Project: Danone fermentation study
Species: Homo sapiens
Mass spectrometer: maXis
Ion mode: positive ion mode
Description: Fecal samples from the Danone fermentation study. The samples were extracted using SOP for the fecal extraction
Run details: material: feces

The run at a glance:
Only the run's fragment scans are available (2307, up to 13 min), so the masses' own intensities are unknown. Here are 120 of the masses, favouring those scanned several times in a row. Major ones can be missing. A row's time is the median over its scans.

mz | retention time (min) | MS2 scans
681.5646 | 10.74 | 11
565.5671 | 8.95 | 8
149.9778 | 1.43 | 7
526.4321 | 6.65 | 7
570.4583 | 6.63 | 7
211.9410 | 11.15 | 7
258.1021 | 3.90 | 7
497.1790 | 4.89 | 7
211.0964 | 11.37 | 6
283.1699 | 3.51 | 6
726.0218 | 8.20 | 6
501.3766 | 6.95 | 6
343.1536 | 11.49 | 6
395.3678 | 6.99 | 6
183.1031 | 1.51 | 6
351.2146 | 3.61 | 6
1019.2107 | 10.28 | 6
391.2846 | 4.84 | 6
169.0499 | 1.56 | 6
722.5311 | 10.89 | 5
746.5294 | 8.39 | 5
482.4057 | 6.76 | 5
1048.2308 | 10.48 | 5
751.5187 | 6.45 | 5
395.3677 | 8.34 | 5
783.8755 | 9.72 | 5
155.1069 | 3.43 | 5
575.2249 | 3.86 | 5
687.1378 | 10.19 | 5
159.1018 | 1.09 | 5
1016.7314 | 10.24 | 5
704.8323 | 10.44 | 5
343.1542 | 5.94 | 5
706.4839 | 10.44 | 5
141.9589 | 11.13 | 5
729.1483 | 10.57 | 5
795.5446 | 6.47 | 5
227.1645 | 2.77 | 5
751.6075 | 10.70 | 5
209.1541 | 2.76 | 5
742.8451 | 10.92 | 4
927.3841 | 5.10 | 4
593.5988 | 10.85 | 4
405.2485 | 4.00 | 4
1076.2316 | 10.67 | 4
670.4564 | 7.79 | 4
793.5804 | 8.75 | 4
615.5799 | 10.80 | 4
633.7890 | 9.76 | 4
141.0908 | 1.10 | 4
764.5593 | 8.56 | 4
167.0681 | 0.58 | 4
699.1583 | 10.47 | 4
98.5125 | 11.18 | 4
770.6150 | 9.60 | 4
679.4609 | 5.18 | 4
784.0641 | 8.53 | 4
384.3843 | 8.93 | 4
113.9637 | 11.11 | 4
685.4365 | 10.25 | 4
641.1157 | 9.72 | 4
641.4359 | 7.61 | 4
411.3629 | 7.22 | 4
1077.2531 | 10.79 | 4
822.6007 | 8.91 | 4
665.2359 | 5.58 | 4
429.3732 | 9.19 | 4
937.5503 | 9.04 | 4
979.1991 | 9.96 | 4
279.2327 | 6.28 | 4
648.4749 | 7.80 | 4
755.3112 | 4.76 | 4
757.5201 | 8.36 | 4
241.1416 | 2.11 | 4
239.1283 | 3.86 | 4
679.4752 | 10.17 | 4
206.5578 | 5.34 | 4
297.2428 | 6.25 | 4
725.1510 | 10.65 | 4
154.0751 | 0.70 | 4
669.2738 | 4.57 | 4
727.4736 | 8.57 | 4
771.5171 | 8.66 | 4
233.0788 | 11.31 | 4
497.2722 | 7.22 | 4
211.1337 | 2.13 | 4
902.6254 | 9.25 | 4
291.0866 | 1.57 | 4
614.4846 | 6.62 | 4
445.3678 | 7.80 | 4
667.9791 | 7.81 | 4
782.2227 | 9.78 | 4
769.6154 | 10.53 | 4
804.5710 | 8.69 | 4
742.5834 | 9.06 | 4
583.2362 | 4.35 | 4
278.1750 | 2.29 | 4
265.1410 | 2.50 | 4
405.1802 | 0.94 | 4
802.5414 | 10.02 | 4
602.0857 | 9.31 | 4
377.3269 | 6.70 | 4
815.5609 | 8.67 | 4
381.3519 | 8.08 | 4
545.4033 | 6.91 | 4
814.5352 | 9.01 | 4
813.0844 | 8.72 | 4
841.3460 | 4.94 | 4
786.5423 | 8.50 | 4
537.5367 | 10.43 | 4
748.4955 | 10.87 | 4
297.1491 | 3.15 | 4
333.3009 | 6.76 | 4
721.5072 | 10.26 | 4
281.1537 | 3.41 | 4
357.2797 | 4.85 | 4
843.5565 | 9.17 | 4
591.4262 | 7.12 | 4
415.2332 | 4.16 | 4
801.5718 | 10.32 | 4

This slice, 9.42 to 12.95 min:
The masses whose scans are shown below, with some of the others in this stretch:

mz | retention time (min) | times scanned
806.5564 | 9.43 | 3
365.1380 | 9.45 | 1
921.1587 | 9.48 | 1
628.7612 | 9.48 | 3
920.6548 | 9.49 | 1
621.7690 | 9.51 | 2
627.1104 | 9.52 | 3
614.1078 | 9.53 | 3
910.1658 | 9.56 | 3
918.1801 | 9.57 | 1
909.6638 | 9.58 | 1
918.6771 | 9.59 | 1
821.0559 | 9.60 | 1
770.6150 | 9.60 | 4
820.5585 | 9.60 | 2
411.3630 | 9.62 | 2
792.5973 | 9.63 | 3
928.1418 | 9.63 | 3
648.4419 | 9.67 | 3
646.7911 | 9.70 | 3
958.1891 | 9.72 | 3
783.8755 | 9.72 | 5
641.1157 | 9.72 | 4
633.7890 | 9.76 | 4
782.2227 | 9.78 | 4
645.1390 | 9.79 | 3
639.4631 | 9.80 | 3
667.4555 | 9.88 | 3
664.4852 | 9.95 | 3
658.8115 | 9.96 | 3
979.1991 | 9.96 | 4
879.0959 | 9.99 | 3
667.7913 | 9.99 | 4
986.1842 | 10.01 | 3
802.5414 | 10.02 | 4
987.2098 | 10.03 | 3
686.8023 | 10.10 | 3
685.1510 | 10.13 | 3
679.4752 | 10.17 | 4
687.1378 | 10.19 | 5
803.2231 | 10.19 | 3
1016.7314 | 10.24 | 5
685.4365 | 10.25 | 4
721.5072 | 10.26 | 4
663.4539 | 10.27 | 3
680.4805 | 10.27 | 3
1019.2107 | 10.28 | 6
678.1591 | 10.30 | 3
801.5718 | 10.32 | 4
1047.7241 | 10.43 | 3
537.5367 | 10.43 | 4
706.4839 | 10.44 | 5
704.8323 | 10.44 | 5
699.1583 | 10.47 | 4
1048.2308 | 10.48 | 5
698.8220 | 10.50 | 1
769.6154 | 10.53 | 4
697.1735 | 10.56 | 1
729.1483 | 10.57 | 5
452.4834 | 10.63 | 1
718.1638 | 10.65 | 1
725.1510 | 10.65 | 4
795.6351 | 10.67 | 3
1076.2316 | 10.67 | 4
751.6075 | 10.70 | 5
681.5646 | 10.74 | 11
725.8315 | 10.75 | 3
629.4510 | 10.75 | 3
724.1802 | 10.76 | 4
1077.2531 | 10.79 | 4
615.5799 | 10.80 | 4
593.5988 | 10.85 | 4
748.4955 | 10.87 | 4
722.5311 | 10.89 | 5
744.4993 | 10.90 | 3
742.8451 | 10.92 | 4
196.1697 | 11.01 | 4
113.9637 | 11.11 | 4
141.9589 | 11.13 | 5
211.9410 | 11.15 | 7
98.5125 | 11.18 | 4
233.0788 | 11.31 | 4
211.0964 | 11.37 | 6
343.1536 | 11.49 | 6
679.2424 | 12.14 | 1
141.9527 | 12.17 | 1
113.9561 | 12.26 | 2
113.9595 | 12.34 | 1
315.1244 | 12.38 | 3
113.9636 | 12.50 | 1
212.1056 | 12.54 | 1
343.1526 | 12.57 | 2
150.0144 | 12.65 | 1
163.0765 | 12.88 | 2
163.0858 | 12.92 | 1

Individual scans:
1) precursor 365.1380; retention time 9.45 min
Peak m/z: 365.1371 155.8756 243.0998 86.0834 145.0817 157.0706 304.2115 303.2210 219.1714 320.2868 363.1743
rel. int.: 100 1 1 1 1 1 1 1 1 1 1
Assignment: Best ion formula, uncertain: C20H22NaO5+. This scan alone may not settle the call.

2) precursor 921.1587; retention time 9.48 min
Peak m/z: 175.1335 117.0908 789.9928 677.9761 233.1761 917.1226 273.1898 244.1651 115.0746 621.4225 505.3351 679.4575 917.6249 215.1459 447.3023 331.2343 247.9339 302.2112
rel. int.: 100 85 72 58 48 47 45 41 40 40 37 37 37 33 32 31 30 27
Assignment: No confident formula. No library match.

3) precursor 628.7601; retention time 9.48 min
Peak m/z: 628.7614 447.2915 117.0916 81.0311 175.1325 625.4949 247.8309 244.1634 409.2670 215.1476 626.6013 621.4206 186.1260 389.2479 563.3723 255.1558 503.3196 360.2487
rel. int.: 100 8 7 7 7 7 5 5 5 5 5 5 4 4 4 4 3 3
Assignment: Reads as inorganic or metal-containing ion. This scan alone may not settle the call.

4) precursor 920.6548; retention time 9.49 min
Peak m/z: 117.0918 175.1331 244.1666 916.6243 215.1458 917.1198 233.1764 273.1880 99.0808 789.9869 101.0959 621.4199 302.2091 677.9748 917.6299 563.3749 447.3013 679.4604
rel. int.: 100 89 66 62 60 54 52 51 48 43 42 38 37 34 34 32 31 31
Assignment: By mass alone: 117.0918 C6H13O2+, 99.0808 C6H11O+. No confident formula. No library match.

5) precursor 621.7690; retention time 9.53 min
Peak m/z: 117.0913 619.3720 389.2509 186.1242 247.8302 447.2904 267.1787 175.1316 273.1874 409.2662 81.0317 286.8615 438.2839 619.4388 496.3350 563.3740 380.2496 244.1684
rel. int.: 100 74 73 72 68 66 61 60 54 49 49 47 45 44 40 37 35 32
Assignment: By mass alone: 117.0913 C6H13O2+. No confident formula. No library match.

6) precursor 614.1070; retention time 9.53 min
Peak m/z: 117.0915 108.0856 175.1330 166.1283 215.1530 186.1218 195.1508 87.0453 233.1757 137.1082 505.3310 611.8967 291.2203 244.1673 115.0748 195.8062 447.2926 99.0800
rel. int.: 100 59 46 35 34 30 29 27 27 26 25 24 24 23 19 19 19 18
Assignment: By mass alone: 137.1082 C8H13N2+, 117.0915 C6H13O2+. No confident formula. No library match.

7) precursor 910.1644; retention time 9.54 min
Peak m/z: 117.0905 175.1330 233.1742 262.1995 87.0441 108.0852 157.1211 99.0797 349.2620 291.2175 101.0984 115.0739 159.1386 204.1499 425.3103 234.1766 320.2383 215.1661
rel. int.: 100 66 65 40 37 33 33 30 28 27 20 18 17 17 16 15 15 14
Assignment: By mass alone: 159.1386 C9H19O2+, 87.0441 C4H7O2+. No confident formula. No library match.

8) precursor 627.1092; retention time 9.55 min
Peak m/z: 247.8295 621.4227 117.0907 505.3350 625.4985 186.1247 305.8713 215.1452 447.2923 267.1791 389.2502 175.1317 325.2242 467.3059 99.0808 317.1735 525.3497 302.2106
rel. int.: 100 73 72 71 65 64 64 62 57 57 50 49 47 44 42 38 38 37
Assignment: By mass alone: 99.0808 C6H11O+. No confident formula. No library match.

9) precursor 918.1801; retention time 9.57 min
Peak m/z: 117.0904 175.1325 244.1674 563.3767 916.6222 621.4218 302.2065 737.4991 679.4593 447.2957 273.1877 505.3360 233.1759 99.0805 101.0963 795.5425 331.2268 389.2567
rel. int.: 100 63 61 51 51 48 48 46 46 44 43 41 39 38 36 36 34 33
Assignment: By mass alone: 101.0963 C6H13O+. No confident formula. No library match.

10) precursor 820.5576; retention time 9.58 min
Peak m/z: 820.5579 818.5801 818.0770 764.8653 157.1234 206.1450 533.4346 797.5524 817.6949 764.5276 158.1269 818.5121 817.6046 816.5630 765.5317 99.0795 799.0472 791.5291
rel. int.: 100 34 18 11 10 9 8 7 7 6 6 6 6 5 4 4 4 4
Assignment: By mass alone: 157.1234 C9H17O2+. No confident formula. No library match.

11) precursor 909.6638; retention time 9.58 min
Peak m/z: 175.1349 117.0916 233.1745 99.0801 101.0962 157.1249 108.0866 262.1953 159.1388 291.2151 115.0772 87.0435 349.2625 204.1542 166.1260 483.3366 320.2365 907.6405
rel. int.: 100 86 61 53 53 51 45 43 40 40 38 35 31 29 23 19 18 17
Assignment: By mass alone: 159.1388 C9H19O2+, 117.0916 C6H13O2+, 87.0435 C4H7O2+. No confident formula. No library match.

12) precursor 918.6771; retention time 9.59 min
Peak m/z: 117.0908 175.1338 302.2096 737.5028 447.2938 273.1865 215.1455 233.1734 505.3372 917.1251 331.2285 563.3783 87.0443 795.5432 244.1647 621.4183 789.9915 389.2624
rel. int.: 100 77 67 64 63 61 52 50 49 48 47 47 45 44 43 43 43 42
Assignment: By mass alone: 87.0443 C4H7O2+. No confident formula. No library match.

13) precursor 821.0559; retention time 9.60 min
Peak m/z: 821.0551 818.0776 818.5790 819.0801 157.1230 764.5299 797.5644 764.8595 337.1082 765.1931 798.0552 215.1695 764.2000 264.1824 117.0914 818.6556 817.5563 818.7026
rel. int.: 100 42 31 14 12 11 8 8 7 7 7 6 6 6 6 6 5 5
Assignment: By mass alone: 157.1230 C9H17O2+, 117.0914 C6H13O2+. No confident formula. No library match.

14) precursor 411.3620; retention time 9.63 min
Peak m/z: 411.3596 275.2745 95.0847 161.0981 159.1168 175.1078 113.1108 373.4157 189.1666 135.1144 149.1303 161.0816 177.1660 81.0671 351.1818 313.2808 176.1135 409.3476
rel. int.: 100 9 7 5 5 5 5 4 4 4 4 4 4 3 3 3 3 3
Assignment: Composition C29H47O+; not identified further.

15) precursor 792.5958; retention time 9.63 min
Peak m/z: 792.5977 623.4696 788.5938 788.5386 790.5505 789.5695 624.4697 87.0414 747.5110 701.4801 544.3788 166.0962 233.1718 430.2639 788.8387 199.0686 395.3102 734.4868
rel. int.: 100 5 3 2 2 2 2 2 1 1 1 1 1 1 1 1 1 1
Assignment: Best ion formula, uncertain: C44H83NNaO9+. This ion alone may not settle the call.

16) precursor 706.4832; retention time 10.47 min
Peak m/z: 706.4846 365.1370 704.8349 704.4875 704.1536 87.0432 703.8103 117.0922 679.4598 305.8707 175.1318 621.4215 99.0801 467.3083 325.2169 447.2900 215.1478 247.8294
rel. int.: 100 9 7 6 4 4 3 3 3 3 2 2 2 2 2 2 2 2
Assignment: By mass alone: 87.0432 C4H7O2+. No confident formula. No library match.

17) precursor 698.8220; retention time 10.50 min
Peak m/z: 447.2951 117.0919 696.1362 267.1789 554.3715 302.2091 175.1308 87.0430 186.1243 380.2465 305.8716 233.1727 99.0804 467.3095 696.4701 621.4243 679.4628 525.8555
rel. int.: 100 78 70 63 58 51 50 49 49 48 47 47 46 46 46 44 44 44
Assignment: By mass alone: 117.0919 C6H13O2+. No confident formula. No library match.

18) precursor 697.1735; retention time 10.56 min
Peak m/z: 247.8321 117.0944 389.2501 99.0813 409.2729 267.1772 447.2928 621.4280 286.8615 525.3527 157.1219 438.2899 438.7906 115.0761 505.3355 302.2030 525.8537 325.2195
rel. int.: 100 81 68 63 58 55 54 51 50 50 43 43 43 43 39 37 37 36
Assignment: By mass alone: 115.0761 C6H11O2+, 99.0813 C6H11O+. No confident formula. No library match.

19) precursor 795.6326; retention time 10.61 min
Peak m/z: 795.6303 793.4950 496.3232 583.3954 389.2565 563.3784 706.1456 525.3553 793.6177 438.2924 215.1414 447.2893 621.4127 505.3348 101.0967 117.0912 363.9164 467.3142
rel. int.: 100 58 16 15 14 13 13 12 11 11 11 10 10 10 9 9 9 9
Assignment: By mass alone: 117.0912 C6H13O2+, 101.0967 C6H13O+. No confident formula. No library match.

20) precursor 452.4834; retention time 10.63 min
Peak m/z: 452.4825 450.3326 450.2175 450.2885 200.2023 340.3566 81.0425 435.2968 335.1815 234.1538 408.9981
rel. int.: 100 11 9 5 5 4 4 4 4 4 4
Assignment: Best ion formula, uncertain: C30H62NO+. This scan alone may not settle the call.

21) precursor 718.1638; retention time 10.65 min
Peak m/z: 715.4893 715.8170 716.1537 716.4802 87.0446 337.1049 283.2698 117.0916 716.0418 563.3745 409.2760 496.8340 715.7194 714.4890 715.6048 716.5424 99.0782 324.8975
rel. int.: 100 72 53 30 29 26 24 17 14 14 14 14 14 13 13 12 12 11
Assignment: By mass alone: 117.0916 C6H13O2+, 87.0446 C4H7O2+. No confident formula. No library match.

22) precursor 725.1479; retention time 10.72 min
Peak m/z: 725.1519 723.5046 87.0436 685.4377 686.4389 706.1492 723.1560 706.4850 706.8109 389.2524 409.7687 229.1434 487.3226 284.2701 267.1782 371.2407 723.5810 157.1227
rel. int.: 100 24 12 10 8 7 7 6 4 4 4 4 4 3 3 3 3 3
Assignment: By mass alone: 157.1227 C9H17O2+, 87.0436 C4H7O2+. No confident formula. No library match.

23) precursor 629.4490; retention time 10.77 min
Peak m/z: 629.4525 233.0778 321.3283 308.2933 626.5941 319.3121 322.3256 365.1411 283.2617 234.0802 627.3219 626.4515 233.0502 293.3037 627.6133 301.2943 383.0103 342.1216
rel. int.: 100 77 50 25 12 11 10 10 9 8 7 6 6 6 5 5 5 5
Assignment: Best ion formula, uncertain: C37H61N2O6+. This scan alone may not settle the call.
Fragment ions:
- m/z 233.0778 C8H13N2O6+
- m/z 283.2617 C18H35O2+
- m/z 308.2933 C20H38NO+
- m/z 319.3121 C21H39N2+
- m/z 321.3283 C21H41N2+
- m/z 629.4525 C37H61N2O6+ precursor

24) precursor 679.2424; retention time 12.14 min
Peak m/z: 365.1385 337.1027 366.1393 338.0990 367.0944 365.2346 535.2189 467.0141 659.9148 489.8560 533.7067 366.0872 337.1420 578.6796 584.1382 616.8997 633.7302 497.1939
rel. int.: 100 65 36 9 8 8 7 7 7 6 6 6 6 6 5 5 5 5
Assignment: Best ion formula, uncertain: C35H35N8O5S+. This scan alone may not settle the call.
Fragment ions:
- m/z 497.1939 C27H25N6O4+
Ranked candidates for C35H34N8O5S [M+H]+:
- [C-]#[N+]C(=Cc1cc2c(s1)-c1ccc(N(C)CCOC(=O)NCc3ccc(COc4nc(N)nc5nc[nH]c45)cc3)cc1C2(C)C)C(=O)OC 0.13
- COC(=O)C(C#N)=Cc1cc2c(s1)-c1ccc(N(C)CCOC(=O)NCc3ccc(COc4nc(N)nc5nc[nH]c45)cc3)cc1C2(C)C 0.07
- not listed 0.80

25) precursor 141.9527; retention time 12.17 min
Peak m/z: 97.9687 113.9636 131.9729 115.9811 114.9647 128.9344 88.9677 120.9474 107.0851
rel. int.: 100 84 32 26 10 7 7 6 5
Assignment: Reads as inorganic or metal-containing ion.

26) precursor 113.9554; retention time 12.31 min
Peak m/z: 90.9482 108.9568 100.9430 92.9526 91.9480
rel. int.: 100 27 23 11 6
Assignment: Reads as inorganic or metal-containing ion. This scan alone may not settle the call.

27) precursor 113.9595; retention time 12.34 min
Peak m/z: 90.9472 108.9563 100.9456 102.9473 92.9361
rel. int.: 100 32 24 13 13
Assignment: Reads as inorganic or metal-containing ion.

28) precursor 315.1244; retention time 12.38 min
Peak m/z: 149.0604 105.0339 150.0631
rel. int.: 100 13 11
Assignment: [M+H]+ of C18H18O5; probably Diethylene glycol dibenzoate, O=C(OCCOCCOC(=O)c1ccccc1)c1ccccc1 or a near isomer.
Fragment ions:
- m/z 105.0339 C7H5O+
- m/z 149.0604 C9H9O2+
Ranked candidates for C18H18O5 [M+H]+:
- Diethylene glycol dibenzoate, O=C(OCCOCCOC(=O)c1ccccc1)c1ccccc1 0.42
- not listed 0.58

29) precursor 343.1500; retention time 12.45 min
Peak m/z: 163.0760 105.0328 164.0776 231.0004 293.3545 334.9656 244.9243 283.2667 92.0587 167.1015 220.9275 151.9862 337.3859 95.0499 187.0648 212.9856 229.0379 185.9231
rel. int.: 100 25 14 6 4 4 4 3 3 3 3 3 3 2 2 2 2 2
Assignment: Formula candidates: C15H23N2O7+, score 0.11. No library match.

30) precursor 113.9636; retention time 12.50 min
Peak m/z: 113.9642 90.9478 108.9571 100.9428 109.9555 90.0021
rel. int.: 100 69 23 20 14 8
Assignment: Reads as inorganic or metal-containing ion.

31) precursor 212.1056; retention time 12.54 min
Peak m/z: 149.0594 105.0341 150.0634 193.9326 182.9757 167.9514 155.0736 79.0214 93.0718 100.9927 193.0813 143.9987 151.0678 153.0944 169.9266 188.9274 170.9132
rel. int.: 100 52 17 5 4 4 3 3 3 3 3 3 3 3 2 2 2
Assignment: Formula candidates: C7H19NO4P+, score 0.10. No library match.

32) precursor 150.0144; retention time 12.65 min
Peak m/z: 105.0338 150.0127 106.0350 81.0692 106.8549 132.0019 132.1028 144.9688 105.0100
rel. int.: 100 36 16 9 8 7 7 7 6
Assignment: No confident formula. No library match.

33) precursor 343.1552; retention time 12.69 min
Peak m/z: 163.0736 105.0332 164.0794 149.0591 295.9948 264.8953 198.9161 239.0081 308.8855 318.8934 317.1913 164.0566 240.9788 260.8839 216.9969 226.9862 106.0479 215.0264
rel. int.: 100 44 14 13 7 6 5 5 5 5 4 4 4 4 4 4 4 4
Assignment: Best ion formula, uncertain: C20H23O5+. This scan alone may not settle the call. Some main peaks are unassigned, so the spectrum may be mixed.

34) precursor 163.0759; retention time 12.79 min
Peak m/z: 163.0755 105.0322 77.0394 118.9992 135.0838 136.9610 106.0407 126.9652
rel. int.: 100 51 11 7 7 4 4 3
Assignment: Composition C10H11O2+; not identified further. This scan alone may not settle the call.

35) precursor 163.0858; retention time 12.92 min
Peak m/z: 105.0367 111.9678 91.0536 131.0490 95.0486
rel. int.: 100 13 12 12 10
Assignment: Best ion formula, uncertain: C9H11N2O+.

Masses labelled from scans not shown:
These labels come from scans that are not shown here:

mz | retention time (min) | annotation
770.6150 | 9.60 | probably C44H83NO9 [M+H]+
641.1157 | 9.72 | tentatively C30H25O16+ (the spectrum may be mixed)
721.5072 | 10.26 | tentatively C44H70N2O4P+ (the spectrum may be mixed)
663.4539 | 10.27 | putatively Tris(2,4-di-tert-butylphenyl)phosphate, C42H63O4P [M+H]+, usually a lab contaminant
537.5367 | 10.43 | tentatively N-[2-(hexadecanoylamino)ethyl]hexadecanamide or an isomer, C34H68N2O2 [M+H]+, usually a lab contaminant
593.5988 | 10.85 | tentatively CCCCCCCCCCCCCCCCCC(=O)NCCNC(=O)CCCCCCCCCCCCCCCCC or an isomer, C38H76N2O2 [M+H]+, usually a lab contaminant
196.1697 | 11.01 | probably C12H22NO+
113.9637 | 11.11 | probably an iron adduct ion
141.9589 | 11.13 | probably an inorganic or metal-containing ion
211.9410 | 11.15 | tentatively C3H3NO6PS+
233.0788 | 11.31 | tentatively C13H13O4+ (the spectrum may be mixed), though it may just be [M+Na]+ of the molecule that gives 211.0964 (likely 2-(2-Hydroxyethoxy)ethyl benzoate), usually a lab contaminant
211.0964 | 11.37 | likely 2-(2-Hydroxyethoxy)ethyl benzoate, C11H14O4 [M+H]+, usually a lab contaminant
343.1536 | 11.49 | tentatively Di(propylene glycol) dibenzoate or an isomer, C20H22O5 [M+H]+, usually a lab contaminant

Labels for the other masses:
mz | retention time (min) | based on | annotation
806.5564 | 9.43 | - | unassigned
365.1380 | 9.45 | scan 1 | tentatively C20H22NaO5+
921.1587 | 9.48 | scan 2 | unassigned
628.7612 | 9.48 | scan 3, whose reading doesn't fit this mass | unassigned
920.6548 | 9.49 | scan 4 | unassigned
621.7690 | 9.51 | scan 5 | unassigned
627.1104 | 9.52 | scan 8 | unassigned
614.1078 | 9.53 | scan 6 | unassigned
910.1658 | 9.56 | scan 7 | unassigned
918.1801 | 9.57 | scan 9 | unassigned
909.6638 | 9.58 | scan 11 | unassigned
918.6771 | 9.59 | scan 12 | unassigned
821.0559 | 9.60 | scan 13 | unassigned
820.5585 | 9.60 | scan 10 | unassigned
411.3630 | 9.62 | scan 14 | probably C29H47O+
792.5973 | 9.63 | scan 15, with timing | probably [M+Na]+ of the molecule that gives 770.6150 (C44H83NO9)
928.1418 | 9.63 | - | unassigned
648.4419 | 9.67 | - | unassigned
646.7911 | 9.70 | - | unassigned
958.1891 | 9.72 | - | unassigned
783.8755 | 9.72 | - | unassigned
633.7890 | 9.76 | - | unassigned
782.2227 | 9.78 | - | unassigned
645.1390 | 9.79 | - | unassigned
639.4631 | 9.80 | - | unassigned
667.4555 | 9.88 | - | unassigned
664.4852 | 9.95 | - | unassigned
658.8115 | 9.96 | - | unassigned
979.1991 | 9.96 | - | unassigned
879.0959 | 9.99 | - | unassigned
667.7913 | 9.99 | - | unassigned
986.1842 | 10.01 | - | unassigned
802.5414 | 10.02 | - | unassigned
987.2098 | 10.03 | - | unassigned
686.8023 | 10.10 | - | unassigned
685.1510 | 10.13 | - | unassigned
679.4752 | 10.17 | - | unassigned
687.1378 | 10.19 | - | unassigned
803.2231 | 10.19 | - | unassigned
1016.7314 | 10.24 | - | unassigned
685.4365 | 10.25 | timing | probably [M+Na]+ of the molecule that gives 663.4539 (putatively Tris(2,4-di-tert-butylphenyl)phosphate), usually a lab contaminant
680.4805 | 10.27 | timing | probably [M+NH4]+ of the molecule that gives 663.4539 (putatively Tris(2,4-di-tert-butylphenyl)phosphate), usually a lab contaminant
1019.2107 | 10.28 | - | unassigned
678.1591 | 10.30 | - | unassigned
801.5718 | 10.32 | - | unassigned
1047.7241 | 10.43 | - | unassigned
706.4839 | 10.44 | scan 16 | unassigned
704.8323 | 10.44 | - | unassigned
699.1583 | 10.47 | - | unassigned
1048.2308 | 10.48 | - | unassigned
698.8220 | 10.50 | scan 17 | unassigned
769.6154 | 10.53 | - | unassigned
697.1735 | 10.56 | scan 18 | unassigned
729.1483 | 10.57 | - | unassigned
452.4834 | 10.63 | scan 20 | tentatively C30H62NO+
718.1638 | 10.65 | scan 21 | unassigned
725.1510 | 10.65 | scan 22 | unassigned
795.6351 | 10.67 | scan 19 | unassigned
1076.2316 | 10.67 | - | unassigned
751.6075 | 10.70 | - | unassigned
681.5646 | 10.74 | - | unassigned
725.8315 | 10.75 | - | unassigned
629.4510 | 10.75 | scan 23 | tentatively C37H61N2O6+
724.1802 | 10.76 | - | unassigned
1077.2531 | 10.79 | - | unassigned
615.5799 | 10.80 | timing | probably [M+Na]+ of the molecule that gives 593.5988 (C38H76N2O2), usually a lab contaminant
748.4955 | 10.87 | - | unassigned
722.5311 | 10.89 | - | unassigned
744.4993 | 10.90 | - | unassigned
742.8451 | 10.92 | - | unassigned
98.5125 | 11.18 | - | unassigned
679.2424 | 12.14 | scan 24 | tentatively C35H35N8O5S+
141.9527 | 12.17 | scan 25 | probably an inorganic or metal-containing ion
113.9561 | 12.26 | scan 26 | probably an inorganic or metal-containing ion
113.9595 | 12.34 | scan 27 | probably an inorganic or metal-containing ion
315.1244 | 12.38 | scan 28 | likely Diethylene glycol dibenzoate or an isomer, C18H18O5 [M+H]+, usually a lab contaminant
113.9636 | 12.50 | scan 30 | probably an inorganic or metal-containing ion
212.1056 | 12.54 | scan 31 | unassigned
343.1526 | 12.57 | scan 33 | tentatively C20H23O5+ (the spectrum may be mixed)
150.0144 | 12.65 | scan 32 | unassigned
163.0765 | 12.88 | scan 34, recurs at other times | probably C10H11O2+ (perhaps background, or a peak's tail)
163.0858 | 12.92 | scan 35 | tentatively C9H11N2O+

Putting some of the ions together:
- At 9.60 min, 2 masses probably come from one molecule, C44H83NO9: 770.6150 [M+H]+ and 792.5973 [M+Na]+.
- At 10.27 min, 3 masses probably come from one molecule, putatively Tris(2,4-di-tert-butylphenyl)phosphate (C42H63O4P), usually a lab contaminant: 663.4539 [M+H]+, 685.4365 [M+Na]+ and 680.4805 [M+NH4]+.
- At 10.85 min, 2 masses probably come from one molecule, tentatively CCCCCCCCCCCCCCCCCC(=O)NCCNC(=O)CCCCCCCCCCCCCCCCC or an isomer (C38H76N2O2), usually a lab contaminant: 593.5988 [M+H]+ and 615.5799 [M+Na]+.